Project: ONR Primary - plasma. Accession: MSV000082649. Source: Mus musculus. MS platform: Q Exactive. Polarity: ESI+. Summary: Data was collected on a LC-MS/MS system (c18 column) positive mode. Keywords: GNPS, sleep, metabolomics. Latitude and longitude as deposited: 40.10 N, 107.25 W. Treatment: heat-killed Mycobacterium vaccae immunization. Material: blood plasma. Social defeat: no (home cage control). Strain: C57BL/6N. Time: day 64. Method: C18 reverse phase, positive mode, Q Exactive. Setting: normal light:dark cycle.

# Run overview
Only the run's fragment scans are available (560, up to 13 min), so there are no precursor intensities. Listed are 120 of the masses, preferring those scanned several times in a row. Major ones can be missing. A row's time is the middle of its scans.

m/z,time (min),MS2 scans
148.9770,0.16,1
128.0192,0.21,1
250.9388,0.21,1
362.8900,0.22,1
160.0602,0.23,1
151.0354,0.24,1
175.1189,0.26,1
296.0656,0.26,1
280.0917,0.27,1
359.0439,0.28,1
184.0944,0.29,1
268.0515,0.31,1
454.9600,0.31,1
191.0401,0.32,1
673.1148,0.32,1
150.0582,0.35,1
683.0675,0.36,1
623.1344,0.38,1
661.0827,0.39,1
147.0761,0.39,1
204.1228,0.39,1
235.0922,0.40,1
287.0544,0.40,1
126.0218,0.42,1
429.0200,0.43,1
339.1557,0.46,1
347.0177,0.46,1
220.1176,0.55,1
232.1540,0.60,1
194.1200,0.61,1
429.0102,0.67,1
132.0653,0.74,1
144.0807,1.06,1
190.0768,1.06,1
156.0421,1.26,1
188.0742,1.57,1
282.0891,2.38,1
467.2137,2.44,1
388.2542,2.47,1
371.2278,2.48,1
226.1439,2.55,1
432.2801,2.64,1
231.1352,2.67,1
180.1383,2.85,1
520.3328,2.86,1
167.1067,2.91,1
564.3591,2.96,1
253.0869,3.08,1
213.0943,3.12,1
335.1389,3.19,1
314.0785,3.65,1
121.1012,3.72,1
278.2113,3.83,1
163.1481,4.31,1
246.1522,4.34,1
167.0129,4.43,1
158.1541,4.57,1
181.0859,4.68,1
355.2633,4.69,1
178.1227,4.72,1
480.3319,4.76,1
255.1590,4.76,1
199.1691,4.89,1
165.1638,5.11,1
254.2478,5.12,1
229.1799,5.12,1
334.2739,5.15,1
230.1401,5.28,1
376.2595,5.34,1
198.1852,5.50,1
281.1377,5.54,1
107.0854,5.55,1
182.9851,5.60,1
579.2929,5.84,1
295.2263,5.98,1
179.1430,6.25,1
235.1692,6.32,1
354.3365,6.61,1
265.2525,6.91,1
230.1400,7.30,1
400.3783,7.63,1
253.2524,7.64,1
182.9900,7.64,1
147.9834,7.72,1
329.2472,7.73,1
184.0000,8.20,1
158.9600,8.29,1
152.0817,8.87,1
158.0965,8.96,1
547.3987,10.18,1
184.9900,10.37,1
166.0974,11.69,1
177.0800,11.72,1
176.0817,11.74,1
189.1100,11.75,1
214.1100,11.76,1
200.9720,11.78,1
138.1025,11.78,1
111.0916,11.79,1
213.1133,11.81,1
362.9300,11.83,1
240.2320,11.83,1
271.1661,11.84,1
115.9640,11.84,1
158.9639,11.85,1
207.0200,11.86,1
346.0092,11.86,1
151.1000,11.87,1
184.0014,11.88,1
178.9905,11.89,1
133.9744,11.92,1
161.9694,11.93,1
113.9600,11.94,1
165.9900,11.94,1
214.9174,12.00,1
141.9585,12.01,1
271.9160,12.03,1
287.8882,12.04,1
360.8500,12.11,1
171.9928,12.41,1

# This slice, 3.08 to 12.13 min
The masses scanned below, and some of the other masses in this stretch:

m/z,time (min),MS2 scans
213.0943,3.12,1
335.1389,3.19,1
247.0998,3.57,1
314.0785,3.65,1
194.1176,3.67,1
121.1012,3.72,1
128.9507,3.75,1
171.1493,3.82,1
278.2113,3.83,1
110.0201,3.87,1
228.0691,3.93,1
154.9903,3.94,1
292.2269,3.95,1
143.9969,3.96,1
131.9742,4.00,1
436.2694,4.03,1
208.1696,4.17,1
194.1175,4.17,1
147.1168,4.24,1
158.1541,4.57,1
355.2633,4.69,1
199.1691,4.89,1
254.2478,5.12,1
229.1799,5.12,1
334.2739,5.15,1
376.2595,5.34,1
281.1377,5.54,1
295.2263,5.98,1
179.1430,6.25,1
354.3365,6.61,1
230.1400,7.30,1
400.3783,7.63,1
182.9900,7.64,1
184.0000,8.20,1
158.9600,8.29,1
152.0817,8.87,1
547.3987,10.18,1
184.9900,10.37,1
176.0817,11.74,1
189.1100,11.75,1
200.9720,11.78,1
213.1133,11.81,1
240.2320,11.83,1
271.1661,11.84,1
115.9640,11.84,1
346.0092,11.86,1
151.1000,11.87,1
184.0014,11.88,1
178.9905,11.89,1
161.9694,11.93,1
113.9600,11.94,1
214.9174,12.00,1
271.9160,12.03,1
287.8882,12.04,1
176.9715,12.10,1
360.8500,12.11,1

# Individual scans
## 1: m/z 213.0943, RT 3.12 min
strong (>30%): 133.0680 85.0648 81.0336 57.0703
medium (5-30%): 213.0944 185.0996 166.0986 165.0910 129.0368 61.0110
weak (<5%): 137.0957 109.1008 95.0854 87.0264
Best ion formula, uncertain: C11H17O2S+.
Peak formulas, by exact mass: m/z 213.0944 C11H17O2S+ (precursor); m/z 185.0996 C10H17OS+ (loss of CO); m/z 165.0910 C10H13O2+ (loss of CH4S); m/z 133.0680 C6H13OS+ (loss of C5H4O); m/z 129.0368 C6H9OS+ (loss of C5H8O); m/z 85.0648 C5H9O+ (loss of C6H8OS); m/z 81.0336 C5H5O+ (loss of C6H12OS); m/z 61.0110 C2H5S+ (loss of C9H12O2); m/z 57.0703 C4H9+ (loss of C7H8O2S)

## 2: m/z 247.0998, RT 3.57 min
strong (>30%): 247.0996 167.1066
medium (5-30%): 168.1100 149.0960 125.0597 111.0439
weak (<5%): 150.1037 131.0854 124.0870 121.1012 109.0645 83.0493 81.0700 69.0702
Best ion formula, uncertain: C11H19O4S+.
Peak formulas, by exact mass: m/z 247.0996 C11H19O4S+ (precursor); m/z 167.1066 C10H15O2+ (loss of CH4O2S); m/z 149.0960 C10H13O+; m/z 125.0597 C7H9O2+ (loss of C4H10O2S); m/z 111.0439 C6H7O2+ (loss of C5H12O2S); m/z 69.0702 C5H9+ (loss of C6H10O4S)

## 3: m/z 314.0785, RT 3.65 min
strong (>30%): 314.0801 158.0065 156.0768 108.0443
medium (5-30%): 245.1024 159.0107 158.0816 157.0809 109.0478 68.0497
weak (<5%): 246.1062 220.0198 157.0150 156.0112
By mass alone: 158.0816 C7H12NO3+, 156.0768 C6H10N3O2+, 108.0443 C6H6NO+, 68.0497 C4H6N+.

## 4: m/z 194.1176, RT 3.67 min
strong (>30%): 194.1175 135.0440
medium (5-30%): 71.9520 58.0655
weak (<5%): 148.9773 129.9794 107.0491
Tentatively (4-carboxyphenyl)methyl-trimethylazanium, C[N+](C)(C)Cc1ccc(C(=O)O)cc1 (C11H16NO2, [M]+).
Ranked candidates for C11H16NO2 [M]+: (4-carboxyphenyl)methyl-trimethylazanium, C[N+](C)(C)Cc1ccc(C(=O)O)cc1 57%; (3-carboxyphenyl)methyl-trimethylazanium, C[N+](C)(C)Cc1cccc(C(=O)O)c1 6%; something else 37%
Peak formulas, by exact mass: m/z 194.1175 C11H16NO2+ (precursor); m/z 135.0440 C8H7O2+ (loss of C3H9N); m/z 58.0655 C3H8N+ (loss of C8H8O2)

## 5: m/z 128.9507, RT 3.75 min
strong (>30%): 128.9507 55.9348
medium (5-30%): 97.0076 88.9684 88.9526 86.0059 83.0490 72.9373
Reads as inorganic or metal-containing ion.

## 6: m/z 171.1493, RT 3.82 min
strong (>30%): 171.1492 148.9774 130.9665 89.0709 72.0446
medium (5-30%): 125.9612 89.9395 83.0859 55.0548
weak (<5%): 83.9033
Tentatively 3-Cyclohexyl-1,1-dimethylurea, CN(C)C(=O)NC1CCCCC1 (C9H18N2O, [M+H]+).
Ranked candidates for C9H18N2O [M+H]+: 3-Cyclohexyl-1,1-dimethylurea, CN(C)C(=O)NC1CCCCC1 59%; something else 41%
Peak formulas, by exact mass: m/z 171.1492 C9H19N2O+ (precursor); m/z 89.0709 C3H9N2O+ (loss of C6H10); m/z 83.0859 C6H11+ (loss of C3H8N2O); m/z 72.0446 C3H6NO+ (loss of C6H13N); m/z 55.0548 C4H7+ (loss of C5H12N2O)

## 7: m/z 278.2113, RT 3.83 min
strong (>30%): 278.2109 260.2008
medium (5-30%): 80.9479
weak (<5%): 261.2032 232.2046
C17H28NO2+; most likely C17H27NO2 as [M+H]+. No structure assigned.
Peak formulas, by exact mass: m/z 278.2109 C17H28NO2+ (precursor); m/z 260.2008 C17H26NO+ (loss of H2O)

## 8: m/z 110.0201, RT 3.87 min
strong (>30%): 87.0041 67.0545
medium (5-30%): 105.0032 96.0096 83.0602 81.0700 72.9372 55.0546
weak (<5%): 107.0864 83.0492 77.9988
Reads as inorganic or metal-containing ion. A better scan would help confirm this.

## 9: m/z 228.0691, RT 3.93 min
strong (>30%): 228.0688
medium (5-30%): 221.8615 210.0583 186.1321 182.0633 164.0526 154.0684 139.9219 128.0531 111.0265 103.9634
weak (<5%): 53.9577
Best ion formula, uncertain: C10H14NO3S+.
Peak formulas, by exact mass: m/z 228.0688 C10H14NO3S+ (precursor); m/z 210.0583 C10H12NO2S+ (loss of H2O); m/z 182.0633 C9H12NOS+ (loss of CH2O2); m/z 164.0526 C9H10NS+ (loss of CH2O2 + H2O); m/z 154.0684 C8H12NS+ (loss of C2H2O3); m/z 128.0531 C6H10NS+ (loss of C4H4O3); m/z 111.0265 C6H7S+ (loss of C4H7NO3)

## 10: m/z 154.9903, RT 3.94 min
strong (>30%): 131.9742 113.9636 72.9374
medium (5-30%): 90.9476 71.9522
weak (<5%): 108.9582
Reads as inorganic or metal-containing ion.

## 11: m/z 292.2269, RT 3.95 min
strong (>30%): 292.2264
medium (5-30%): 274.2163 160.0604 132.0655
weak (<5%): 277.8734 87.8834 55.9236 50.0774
Best ion formula, uncertain: C18H30NO2+.

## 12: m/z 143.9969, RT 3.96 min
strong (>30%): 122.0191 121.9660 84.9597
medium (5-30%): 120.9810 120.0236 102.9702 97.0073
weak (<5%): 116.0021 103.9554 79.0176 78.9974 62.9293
Reads as inorganic or metal-containing ion. A better scan would help confirm this.

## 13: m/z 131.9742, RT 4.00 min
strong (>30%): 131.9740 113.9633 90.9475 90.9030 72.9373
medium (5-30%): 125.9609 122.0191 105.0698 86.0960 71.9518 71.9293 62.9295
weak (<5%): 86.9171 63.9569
Reads as inorganic or metal-containing ion.

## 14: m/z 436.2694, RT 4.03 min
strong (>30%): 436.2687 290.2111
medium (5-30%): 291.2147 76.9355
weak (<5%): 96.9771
Best ion formula, uncertain: C24H38NO6+.
Peak formulas, by exact mass: m/z 436.2687 C24H38NO6+ (precursor); m/z 290.2111 C18H28NO2+ (loss of C6H10O4)

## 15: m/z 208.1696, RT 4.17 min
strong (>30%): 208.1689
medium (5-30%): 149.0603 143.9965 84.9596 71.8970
Best ion formula, uncertain: C13H22NO+. Another ion of the same compound would help confirm this.

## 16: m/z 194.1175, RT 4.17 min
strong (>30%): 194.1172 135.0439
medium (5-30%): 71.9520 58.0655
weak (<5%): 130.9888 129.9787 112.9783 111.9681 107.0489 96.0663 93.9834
C11H16NO2+; most likely C11H16NO2 as [M]+. No structure assigned.
Ranked candidates for C11H16NO2 [M]+: (4-carboxyphenyl)methyl-trimethylazanium, C[N+](C)(C)Cc1ccc(C(=O)O)cc1 48%; (3-carboxyphenyl)methyl-trimethylazanium, C[N+](C)(C)Cc1cccc(C(=O)O)c1 3%; something else 49%
Peak formulas, by exact mass: m/z 194.1172 C11H16NO2+ (precursor); m/z 135.0439 C8H7O2+ (loss of C3H9N); m/z 58.0655 C3H8N+ (loss of C8H8O2)

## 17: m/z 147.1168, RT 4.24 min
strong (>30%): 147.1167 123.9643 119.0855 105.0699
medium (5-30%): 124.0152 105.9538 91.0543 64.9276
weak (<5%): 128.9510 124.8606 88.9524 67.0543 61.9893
Best ion formula, uncertain: C11H15+.
Peak formulas, by exact mass: m/z 147.1167 C11H15+ (precursor); m/z 119.0855 C9H11+ (loss of C2H4); m/z 105.0699 C8H9+ (loss of C3H6); m/z 91.0543 C7H7+ (loss of C4H8)

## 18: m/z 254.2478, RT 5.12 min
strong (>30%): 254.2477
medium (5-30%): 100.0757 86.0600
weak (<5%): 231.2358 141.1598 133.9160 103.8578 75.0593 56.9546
Best ion formula, uncertain: C16H32NO+.
Peak formulas, by exact mass: m/z 254.2477 C16H32NO+ (precursor); m/z 100.0757 C5H10NO+ (loss of C11H22); m/z 86.0600 C4H8NO+ (loss of C12H24)

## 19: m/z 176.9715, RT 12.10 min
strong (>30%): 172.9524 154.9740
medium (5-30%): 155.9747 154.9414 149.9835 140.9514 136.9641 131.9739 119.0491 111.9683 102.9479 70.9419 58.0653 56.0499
Reads as inorganic or metal-containing ion.

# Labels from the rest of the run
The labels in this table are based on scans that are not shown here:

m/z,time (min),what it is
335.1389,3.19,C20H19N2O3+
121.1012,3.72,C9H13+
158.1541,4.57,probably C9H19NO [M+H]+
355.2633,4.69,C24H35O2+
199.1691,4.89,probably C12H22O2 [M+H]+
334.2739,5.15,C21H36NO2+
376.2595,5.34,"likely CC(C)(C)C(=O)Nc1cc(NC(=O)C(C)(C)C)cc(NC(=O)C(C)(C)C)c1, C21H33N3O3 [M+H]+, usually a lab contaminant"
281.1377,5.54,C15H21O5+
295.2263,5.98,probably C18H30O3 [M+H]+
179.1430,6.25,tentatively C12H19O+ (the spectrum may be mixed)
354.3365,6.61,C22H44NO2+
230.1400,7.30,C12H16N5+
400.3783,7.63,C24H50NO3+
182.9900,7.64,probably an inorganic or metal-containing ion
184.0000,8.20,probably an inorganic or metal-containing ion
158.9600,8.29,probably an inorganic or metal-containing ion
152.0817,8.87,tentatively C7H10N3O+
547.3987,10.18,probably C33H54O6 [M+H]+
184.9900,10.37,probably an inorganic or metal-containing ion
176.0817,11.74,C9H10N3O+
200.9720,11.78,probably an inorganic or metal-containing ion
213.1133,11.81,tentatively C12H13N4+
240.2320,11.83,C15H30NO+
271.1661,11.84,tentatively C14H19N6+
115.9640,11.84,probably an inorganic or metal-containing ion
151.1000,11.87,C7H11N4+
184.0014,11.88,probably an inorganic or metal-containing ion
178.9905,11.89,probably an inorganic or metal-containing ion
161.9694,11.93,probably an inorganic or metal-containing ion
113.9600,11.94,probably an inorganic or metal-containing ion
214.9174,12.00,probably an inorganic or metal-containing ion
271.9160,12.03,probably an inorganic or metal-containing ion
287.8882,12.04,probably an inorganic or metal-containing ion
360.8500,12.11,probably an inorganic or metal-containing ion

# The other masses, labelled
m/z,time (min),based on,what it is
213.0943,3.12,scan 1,tentatively C11H17O2S+
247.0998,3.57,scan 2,tentatively C11H19O4S+
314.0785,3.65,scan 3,not assigned
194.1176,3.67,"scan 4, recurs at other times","tentatively (4-carboxyphenyl)methyl-trimethylazanium, C11H16NO2 [M]+, usually a lab contaminant (perhaps background, or a peak's tail)"
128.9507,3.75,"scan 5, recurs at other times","probably an inorganic or metal-containing ion (perhaps background, or a peak's tail)"
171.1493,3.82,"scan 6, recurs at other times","tentatively 3-Cyclohexyl-1,1-dimethylurea, C9H18N2O [M+H]+ (perhaps background, or a peak's tail)"
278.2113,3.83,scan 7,probably C17H27NO2 [M+H]+
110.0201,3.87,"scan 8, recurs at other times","probably an inorganic or metal-containing ion (perhaps background, or a peak's tail)"
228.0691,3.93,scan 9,tentatively C10H14NO3S+
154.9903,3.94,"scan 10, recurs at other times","probably an inorganic or metal-containing ion (perhaps background, or a peak's tail)"
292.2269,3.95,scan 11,tentatively C18H30NO2+
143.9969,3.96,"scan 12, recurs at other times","probably an inorganic or metal-containing ion (perhaps background, or a peak's tail)"
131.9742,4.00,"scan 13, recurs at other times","probably an inorganic or metal-containing ion (perhaps background, or a peak's tail)"
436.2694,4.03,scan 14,tentatively C24H38NO6+
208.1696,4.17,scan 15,tentatively C13H22NO+
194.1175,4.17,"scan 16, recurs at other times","probably C11H16NO2 [M]+ (perhaps background, or a peak's tail)"
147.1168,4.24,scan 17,tentatively C11H15+
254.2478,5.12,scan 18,tentatively C16H32NO+
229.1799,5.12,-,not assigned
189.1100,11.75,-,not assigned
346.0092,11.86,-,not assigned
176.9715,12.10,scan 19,probably an inorganic or metal-containing ion